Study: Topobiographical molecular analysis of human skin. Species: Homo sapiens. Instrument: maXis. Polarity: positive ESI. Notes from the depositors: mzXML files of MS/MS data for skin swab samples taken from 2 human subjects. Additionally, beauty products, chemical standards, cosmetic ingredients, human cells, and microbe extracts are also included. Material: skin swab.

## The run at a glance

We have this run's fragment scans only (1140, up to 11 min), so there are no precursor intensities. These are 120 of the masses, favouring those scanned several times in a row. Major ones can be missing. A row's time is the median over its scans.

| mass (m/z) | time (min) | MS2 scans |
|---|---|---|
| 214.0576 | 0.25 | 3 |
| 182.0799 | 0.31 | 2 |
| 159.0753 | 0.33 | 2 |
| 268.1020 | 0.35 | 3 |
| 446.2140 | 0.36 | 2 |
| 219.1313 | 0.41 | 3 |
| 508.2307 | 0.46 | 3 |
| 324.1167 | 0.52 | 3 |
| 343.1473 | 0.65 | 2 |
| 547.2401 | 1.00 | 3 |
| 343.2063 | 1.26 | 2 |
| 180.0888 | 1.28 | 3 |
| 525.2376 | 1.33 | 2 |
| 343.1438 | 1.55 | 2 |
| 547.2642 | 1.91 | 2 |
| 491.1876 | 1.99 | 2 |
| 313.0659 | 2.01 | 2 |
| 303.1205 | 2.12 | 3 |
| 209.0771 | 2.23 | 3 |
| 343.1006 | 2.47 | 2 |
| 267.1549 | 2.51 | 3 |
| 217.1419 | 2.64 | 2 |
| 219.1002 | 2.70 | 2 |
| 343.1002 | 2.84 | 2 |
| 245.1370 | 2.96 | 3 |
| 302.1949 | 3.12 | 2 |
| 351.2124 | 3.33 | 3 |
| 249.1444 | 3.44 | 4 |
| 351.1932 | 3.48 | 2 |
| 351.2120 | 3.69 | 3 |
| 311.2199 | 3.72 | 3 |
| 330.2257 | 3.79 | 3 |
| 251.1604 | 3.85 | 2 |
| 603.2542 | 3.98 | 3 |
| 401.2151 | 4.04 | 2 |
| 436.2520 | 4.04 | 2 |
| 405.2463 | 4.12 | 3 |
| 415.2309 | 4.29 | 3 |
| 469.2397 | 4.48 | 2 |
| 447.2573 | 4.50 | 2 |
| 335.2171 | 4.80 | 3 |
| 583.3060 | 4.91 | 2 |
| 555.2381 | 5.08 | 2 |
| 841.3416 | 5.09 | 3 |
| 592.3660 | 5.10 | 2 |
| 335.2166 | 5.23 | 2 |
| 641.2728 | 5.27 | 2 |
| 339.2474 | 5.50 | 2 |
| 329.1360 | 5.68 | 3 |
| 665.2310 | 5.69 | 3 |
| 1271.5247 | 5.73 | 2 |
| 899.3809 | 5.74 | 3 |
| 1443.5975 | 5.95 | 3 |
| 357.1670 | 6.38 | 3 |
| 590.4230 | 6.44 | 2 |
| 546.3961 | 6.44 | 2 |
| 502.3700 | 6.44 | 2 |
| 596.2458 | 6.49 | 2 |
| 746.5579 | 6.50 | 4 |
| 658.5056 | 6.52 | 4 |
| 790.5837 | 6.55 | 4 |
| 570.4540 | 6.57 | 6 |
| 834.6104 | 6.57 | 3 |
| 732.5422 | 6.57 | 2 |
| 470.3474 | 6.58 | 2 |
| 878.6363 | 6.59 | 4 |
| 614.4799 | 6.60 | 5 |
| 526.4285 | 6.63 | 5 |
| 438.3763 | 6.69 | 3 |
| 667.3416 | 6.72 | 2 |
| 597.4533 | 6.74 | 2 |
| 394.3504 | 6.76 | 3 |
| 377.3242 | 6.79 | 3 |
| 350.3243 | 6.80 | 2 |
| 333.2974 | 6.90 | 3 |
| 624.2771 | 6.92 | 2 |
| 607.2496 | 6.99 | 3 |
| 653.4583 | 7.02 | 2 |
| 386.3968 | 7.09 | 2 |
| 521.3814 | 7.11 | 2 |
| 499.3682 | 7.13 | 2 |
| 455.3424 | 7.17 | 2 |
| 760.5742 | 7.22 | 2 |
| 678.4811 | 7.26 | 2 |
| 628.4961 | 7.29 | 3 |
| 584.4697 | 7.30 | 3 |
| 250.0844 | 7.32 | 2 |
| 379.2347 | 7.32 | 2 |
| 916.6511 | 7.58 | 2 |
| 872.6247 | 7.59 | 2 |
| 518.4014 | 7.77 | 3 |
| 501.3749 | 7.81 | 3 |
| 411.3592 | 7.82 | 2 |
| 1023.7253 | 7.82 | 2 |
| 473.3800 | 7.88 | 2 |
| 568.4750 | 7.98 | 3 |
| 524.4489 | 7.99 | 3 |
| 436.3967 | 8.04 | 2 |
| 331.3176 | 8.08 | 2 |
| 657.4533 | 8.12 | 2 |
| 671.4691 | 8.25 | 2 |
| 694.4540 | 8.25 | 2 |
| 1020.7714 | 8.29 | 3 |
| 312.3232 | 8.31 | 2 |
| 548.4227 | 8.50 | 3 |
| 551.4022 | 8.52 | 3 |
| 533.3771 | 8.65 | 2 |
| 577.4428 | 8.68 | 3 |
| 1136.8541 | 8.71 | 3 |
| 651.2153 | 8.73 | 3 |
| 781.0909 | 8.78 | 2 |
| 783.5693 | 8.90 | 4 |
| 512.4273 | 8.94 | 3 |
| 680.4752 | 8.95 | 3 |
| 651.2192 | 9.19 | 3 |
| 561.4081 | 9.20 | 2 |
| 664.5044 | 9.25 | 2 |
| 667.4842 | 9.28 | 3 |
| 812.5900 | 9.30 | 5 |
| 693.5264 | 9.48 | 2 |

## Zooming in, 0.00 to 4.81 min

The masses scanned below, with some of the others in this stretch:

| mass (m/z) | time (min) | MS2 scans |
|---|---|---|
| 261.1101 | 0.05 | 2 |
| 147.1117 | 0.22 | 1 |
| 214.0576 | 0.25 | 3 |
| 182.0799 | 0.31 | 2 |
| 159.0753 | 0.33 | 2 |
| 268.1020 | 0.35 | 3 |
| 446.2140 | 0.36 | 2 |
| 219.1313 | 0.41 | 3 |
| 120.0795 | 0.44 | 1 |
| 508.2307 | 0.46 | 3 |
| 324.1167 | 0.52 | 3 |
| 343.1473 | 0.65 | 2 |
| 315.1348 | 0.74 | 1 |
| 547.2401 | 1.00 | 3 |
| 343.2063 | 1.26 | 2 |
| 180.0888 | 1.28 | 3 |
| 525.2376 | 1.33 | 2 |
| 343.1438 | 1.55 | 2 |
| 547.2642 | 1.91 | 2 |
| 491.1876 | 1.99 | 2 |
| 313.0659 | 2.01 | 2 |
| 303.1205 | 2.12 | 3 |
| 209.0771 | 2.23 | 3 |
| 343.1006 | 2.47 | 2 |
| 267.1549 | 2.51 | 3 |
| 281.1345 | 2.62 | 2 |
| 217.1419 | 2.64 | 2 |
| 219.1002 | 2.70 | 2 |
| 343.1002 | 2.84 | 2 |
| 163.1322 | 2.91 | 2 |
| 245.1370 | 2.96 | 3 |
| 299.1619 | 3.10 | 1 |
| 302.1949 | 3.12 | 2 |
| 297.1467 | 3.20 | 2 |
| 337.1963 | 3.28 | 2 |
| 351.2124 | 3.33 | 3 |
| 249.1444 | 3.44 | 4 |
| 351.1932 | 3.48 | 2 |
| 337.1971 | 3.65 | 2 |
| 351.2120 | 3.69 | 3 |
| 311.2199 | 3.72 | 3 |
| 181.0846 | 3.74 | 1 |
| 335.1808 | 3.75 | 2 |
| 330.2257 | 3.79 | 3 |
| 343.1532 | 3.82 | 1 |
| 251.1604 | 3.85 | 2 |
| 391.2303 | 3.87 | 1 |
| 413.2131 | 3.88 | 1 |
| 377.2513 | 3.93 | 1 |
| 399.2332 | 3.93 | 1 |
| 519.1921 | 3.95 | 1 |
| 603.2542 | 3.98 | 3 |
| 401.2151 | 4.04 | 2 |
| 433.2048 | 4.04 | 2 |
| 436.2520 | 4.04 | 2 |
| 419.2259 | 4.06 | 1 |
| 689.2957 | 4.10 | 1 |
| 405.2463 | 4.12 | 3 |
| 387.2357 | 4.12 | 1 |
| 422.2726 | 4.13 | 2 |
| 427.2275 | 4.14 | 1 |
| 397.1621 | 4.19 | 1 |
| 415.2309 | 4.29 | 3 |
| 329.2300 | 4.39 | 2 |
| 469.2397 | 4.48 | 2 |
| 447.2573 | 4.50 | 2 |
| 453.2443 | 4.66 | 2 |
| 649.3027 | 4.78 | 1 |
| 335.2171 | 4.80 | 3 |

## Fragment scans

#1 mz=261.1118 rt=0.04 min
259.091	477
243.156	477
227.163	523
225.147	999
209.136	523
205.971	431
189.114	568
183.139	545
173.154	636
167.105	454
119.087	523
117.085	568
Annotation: Ion formula probably C13H18NaO4+. This ion alone may not settle the call.

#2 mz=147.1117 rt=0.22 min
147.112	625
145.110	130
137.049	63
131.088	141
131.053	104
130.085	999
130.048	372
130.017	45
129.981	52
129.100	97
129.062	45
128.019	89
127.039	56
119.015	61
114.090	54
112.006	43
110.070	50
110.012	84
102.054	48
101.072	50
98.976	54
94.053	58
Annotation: Ion formula C6H15N2O2+; adduct and structure open.
Peaks:
m/z 147.112 C6H15N2O2+ (precursor)
m/z 130.085 C6H12NO2+ (NH3 lost)
m/z 129.100 C6H13N2O+ (H2O lost)
m/z 102.054 C4H8NO2+ (C2H7N lost)
m/z 101.072 C4H9N2O+ (C2H6O lost)

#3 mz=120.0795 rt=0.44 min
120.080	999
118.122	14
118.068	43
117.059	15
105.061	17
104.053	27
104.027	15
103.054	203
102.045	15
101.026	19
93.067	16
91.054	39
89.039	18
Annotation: Ion formula C8H10N+; adduct and structure open.
Peaks:
m/z 120.080 C8H10N+ (precursor)
m/z 103.054 C8H7+ (NH3 lost)
m/z 91.054 C7H7+ (CH3N lost)
m/z 89.039 C7H5+ (CH5N lost)

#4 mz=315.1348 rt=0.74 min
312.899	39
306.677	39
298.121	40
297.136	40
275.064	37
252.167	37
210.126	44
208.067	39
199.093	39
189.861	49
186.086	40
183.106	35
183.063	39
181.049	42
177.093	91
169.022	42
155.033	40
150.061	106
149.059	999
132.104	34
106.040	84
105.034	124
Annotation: Ion formula probably C17H19N2O4+.
Peaks:
m/z 210.126 C15H16N+
m/z 181.049 C9H9O4+
m/z 169.022 C6H5N2O4+
m/z 155.033 C7H7O4+
m/z 149.059 C9H9O2+
m/z 105.034 C7H5O+

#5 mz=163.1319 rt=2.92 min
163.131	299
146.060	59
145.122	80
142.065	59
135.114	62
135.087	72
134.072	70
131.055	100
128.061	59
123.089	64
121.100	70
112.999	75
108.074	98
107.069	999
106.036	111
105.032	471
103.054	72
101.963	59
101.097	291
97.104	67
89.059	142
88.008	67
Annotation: Ion formula probably C8H19O3+.
Peaks:
m/z 163.131 C8H19O3+ (precursor)
m/z 145.122 C8H17O2+ (H2O lost)
m/z 107.069 C4H11O3+ (C4H8 lost)
m/z 101.097 C6H13O+ (C2H6O2 lost)
m/z 89.059 C4H9O2+ (C4H10O lost)

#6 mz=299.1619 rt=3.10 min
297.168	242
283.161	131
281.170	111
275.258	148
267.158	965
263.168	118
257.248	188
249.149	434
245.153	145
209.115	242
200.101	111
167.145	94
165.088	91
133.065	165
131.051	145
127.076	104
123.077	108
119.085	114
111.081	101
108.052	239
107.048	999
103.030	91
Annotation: Ion formula probably C19H23O3+. This scan alone may not settle the call. Some main peaks are unassigned, so the spectrum may be mixed.

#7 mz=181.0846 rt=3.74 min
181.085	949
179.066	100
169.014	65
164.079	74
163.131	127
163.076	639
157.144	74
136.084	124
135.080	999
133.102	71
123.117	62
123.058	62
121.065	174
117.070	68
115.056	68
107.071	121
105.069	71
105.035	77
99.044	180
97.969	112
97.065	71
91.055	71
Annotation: Ion formula C10H13O3+; adduct and structure open.
Peaks:
m/z 181.085 C10H13O3+ (precursor)
m/z 163.076 C10H11O2+ (H2O lost)
m/z 135.080 C9H11O+ (CH2O2 lost)
m/z 121.065 C8H9O+ (C2H4O2 lost)
m/z 117.070 C9H9+ (CH2O2 + H2O lost)
m/z 105.069 C8H9+ (C2H4O3 lost)
m/z 99.044 C5H7O2+ (C5H6O lost)
m/z 97.065 C6H9O+ (C4H4O2 lost)
m/z 91.055 C7H7+ (C3H6O3 lost)

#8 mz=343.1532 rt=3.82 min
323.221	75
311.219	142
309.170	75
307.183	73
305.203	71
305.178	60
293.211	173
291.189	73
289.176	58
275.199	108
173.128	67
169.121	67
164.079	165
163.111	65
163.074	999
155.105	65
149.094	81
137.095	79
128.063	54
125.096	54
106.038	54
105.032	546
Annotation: Likely Di(propylene glycol) dibenzoate, CC(COCC(C)OC(=O)c1ccccc1)OC(=O)c1ccccc1 or a close isomer (C20H22O5, [M+H]+).
Possible structures for C20H22O5 [M+H]+ (probability):
0.41 Di(propylene glycol) dibenzoate, CC(COCC(C)OC(=O)c1ccccc1)OC(=O)c1ccccc1
0.26 2-(2-benzoyloxypropoxy)propyl benzoate, CC(COC(=O)c1ccccc1)OCC(C)OC(=O)c1ccccc1
0.10 3-(3-benzoyloxypropoxy)propyl benzoate, O=C(OCCCOCCCOC(=O)c1ccccc1)c1ccccc1
0.23 none of these
Peaks:
m/z 169.121 C10H17O2+
m/z 163.111 C11H15O+
m/z 163.074 C10H11O2+
m/z 155.105 C9H15O2+
m/z 149.094 C10H13O+
m/z 137.095 C9H13O+
m/z 125.096 C8H13O+
m/z 105.032 C7H5O+

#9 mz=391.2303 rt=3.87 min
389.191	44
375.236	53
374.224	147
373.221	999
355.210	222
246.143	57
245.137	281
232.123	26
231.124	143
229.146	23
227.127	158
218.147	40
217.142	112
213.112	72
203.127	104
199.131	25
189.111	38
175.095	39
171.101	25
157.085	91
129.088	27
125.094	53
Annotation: Ion formula probably C19H35O8+.
Peaks:
m/z 373.221 C19H33O7+ (H2O lost)
m/z 355.210 C19H31O6+ (2 H2O lost)
m/z 245.137 C12H21O5+
m/z 231.124 C11H19O5+
m/z 227.127 C12H19O4+
m/z 217.142 C11H21O4+
m/z 213.112 C11H17O4+
m/z 203.127 C10H19O4+
m/z 157.085 C8H13O3+
m/z 125.094 C8H13O+

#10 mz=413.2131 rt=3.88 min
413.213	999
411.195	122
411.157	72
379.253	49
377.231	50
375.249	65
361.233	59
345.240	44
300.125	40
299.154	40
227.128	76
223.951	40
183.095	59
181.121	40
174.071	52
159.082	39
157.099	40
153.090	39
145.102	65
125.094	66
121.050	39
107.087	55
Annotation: Ion formula C19H34NaO8+; adduct and structure open. This ion alone may not settle the call.

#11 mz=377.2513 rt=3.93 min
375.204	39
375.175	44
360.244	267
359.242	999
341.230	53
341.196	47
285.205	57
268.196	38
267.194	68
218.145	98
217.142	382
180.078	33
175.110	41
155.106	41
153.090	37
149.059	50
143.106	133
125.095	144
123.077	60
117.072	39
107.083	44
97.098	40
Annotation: Ion formula probably C19H37O7+.
Peaks:
m/z 359.242 C19H35O6+ (H2O lost)
m/z 341.230 C19H33O5+ (2 H2O lost)
m/z 285.205 C16H29O4+ (C3H8O3 lost)
m/z 267.194 C16H27O3+
m/z 217.142 C11H21O4+
m/z 175.110 C12H15O+
m/z 155.106 C9H15O2+
m/z 149.059 C9H9O2+
m/z 143.106 C8H15O2+
m/z 125.095 C8H13O+
m/z 107.083 C8H11+

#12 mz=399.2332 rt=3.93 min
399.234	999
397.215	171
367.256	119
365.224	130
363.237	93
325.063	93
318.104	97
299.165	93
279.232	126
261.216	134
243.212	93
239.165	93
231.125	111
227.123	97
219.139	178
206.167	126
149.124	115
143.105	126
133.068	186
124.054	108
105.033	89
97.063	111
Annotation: Ion formula C19H36NaO7+; adduct and structure open. This ion alone may not settle the call.

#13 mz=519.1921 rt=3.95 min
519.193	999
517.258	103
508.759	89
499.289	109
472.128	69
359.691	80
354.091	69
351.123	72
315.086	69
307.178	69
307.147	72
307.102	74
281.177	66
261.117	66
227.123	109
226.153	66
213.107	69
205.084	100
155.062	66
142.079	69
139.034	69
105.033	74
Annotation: Ion formula probably C23H32N2NaO10+. This ion alone may not settle the call.
Peaks:
m/z 519.193 C23H32N2NaO10+ (precursor)
m/z 354.091 C17H17NNaO6+
m/z 315.086 C17H15O6+
m/z 139.034 C2H7N2O5+
m/z 105.033 C7H5O+

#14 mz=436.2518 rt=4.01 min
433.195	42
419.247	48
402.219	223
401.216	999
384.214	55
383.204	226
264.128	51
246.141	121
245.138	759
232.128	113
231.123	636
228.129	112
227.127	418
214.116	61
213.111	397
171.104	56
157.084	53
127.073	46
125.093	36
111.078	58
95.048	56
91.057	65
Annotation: Ion formula probably C20H38NO9+.
Peaks:
m/z 401.216 C20H33O8+ (H2O + NH3 lost)
m/z 383.204 C20H31O7+ (2 H2O + NH3 lost)
m/z 245.138 C12H21O5+
m/z 231.123 C11H19O5+
m/z 227.127 C12H19O4+
m/z 213.111 C11H17O4+
m/z 157.084 C8H13O3+
m/z 127.073 C7H11O2+
m/z 111.078 C7H11O+
m/z 95.048 C6H7O+

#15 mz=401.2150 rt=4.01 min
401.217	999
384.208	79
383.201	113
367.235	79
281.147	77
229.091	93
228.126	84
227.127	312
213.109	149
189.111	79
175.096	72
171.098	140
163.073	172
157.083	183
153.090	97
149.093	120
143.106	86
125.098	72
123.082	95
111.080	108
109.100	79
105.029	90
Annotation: Ion formula probably C20H33O8+. This scan alone may not settle the call.
Possible structures for C20H32O8 [M+H]+ (probability):
0.24 (AA-BD)2 cylic, O=C1CCCCC(=O)OCCCCOC(=O)CCCCC(=O)OCCCCO1
0.76 none of these
Peaks:
m/z 401.217 C20H33O8+ (precursor)
m/z 383.201 C20H31O7+ (H2O lost)
m/z 229.091 C7H17O8+
m/z 227.127 C12H19O4+
m/z 213.109 C11H17O4+
m/z 189.111 C9H17O4+
m/z 175.096 C8H15O4+
m/z 163.073 C10H11O2+
m/z 157.083 C8H13O3+
m/z 153.090 C9H13O2+
m/z 143.106 C8H15O2+
m/z 111.080 C7H11O+
m/z 109.100 C8H13+

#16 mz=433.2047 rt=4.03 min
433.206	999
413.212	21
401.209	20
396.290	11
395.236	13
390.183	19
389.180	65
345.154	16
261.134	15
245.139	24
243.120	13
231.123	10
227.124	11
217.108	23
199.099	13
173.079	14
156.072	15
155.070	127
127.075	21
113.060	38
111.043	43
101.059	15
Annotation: Likely formula C20H32O10 ([M+H]+, ion C20H33O10+).
Possible structures for C20H32O10 [M+H]+ (probability):
0.49 1,4,7,14,17,20-hexaoxacyclohexacosane-8,13,21,26-tetrone, O=C1CCCCC(=O)OCCOCCOC(=O)CCCCC(=O)OCCOCCO1
0.51 none of these
Peaks:
m/z 433.206 C20H33O10+ (precursor)
m/z 389.180 C18H29O9+ (C2H4O lost)
m/z 345.154 C16H25O8+ (C4H8O2 lost)
m/z 261.134 C12H21O6+
m/z 245.139 C12H21O5+
m/z 243.120 C12H19O5+
m/z 231.123 C11H19O5+
m/z 227.124 C12H19O4+
m/z 217.108 C10H17O5+
m/z 173.079 C8H13O4+
m/z 155.070 C8H11O3+
m/z 127.075 C7H11O2+
m/z 113.060 C6H9O2+
m/z 111.043 C6H7O2+
m/z 101.059 C5H9O2+

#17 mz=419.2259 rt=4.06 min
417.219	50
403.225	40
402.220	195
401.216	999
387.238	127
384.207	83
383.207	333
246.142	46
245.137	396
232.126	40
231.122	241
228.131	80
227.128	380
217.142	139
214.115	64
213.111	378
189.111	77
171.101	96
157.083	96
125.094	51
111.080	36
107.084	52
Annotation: Ion formula probably C20H35O9+.
Peaks:
m/z 401.216 C20H33O8+ (H2O lost)
m/z 383.207 C20H31O7+ (2 H2O lost)
m/z 245.137 C12H21O5+
m/z 231.122 C11H19O5+
m/z 227.128 C12H19O4+
m/z 217.142 C11H21O4+
m/z 213.111 C11H17O4+
m/z 189.111 C9H17O4+
m/z 171.101 C9H15O3+
m/z 157.083 C8H13O3+
m/z 125.094 C8H13O+
m/z 107.084 C8H11+

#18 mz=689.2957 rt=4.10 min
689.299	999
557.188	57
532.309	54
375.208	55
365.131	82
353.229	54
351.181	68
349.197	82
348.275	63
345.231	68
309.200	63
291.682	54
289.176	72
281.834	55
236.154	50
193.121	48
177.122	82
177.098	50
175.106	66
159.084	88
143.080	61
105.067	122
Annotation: Likely formula C30H50O16 ([M+Na]+, ion C30H50NaO16+). Likely class: Carboxylic acids and derivatives. This ion alone may not settle the call.
Peaks:
m/z 689.299 C30H50NaO16+ (precursor)
m/z 351.181 C19H27O6+
m/z 309.200 C16H30NaO4+
m/z 177.122 C10H18NaO+

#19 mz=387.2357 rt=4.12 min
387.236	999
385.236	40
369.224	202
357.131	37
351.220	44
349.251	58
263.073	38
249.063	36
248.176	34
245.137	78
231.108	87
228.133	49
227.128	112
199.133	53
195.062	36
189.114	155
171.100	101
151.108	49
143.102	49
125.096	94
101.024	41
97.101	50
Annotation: Ion formula C20H35O7+; adduct and structure open. This ion alone may not settle the call.

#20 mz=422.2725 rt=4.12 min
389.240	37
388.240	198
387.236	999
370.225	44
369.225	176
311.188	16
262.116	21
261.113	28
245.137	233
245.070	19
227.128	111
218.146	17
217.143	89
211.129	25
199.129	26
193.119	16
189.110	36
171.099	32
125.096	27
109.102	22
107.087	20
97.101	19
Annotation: Ion formula probably C20H40NO8+.
Peaks:
m/z 387.236 C20H35O7+ (H2O + NH3 lost)
m/z 369.225 C20H33O6+ (2 H2O + NH3 lost)
m/z 245.137 C12H21O5+
m/z 227.128 C12H19O4+
m/z 217.143 C11H21O4+

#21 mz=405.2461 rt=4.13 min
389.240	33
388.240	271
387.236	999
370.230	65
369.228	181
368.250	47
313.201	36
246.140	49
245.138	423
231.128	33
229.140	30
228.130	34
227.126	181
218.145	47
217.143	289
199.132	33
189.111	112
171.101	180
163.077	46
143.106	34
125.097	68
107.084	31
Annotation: Ion formula probably C20H37O8+.
Peaks:
m/z 387.236 C20H35O7+ (H2O lost)
m/z 369.228 C20H33O6+ (2 H2O lost)
m/z 245.138 C12H21O5+
m/z 227.126 C12H19O4+
m/z 217.143 C11H21O4+
m/z 189.111 C9H17O4+
m/z 171.101 C9H15O3+
m/z 125.097 C8H13O+

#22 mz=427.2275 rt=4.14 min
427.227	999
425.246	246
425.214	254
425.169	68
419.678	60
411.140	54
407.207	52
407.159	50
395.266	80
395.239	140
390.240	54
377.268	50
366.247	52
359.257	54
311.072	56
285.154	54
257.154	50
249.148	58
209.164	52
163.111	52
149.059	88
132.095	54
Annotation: Ion formula probably C20H36NaO8+. This ion alone may not settle the call.

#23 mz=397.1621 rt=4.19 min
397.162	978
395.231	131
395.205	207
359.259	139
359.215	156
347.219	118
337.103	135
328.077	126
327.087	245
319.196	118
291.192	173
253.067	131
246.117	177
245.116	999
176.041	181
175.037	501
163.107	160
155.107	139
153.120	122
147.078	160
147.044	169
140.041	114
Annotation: Ion formula probably C21H26NaO6+.

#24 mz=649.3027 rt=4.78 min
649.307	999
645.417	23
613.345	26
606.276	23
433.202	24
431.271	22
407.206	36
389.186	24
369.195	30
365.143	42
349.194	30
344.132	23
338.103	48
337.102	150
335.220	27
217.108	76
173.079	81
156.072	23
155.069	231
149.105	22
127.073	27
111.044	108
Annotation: Ion formula C30H49O15+; adduct and structure open. This ion alone may not settle the call.
Peaks:
m/z 649.307 C30H49O15+ (precursor)
m/z 433.202 C20H33O10+
m/z 407.206 C22H31O7+
m/z 365.143 C15H25O10+
m/z 349.194 C27H25+
m/z 335.220 C20H31O4+
m/z 217.108 C10H17O5+
m/z 173.079 C8H13O4+
m/z 155.069 C8H11O3+
m/z 127.073 C7H11O2+
m/z 111.044 C6H7O2+

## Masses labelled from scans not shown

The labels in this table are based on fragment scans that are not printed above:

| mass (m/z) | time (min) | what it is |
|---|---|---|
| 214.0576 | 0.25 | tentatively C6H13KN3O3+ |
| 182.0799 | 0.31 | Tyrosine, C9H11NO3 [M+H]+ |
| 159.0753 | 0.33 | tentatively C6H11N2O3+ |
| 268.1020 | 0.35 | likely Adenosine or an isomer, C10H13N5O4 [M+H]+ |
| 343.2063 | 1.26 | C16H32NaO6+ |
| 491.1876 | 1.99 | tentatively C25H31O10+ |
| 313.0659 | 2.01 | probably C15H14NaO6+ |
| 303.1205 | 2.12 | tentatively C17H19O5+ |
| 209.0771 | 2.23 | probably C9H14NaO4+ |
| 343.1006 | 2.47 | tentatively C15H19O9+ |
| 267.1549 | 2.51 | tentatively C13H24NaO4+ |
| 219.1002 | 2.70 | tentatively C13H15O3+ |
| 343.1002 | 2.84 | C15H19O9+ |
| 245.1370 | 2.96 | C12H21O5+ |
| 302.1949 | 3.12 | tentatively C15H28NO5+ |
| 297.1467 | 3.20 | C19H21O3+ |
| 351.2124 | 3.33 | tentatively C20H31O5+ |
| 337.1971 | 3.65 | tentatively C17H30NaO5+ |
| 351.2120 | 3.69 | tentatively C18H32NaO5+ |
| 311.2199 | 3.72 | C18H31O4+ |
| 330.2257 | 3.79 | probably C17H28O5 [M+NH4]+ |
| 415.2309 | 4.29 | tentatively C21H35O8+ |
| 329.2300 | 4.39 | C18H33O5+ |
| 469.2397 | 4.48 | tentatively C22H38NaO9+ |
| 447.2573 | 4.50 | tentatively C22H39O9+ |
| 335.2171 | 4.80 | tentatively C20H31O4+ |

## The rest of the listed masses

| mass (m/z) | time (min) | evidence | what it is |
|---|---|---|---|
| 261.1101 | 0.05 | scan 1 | tentatively C13H18NaO4+ |
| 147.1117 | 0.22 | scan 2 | C6H15N2O2+ |
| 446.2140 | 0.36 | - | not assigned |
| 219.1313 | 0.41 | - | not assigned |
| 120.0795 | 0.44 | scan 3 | C8H10N+ |
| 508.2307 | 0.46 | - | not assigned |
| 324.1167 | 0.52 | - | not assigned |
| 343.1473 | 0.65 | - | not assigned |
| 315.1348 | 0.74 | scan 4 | tentatively C17H19N2O4+ |
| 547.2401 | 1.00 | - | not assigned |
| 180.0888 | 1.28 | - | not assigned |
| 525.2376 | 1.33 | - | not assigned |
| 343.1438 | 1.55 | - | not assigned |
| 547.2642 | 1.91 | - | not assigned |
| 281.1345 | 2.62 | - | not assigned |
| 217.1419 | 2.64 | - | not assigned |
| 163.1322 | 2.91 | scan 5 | tentatively C8H19O3+ |
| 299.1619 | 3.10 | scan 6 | tentatively C19H23O3+ (the spectrum may be mixed) |
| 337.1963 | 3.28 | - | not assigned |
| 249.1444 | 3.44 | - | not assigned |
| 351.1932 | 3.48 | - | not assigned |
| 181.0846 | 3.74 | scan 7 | C10H13O3+ |
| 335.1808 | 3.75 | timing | probably [M+Na]+ of the molecule that gives 330.2257 (C17H28O5) |
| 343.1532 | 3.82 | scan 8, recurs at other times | likely Di(propylene glycol) dibenzoate or an isomer, C20H22O5 [M+H]+, usually a lab contaminant (perhaps background, or a peak's tail) |
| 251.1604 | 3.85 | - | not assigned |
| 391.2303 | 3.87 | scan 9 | tentatively C19H35O8+ |
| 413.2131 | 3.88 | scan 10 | probably C19H34NaO8+ |
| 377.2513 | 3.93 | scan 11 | tentatively C19H37O7+ |
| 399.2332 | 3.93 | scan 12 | probably C19H36NaO7+ |
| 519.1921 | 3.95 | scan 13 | tentatively C23H32N2NaO10+ |
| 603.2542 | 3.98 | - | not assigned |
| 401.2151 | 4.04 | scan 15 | tentatively C20H33O8+ |
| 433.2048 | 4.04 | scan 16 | probably C20H32O10 [M+H]+ |
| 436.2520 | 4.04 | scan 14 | tentatively C20H38NO9+ |
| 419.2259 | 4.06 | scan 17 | tentatively C20H35O9+ |
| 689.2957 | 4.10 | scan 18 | probably C30H50O16 [M+Na]+ |
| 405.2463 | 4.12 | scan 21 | tentatively C20H37O8+ |
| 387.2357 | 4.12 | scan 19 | probably C20H35O7+ |
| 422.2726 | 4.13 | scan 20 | tentatively C20H40NO8+ |
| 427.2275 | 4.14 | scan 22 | tentatively C20H36NaO8+ |
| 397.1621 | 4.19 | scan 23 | tentatively C21H26NaO6+ |
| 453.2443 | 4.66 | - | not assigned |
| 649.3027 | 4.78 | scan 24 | probably C30H49O15+ |

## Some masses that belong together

- At 3.79 min, 2 masses probably come from one molecule, C17H28O5: 330.2257 [M+NH4]+ and 335.1808 [M+Na]+.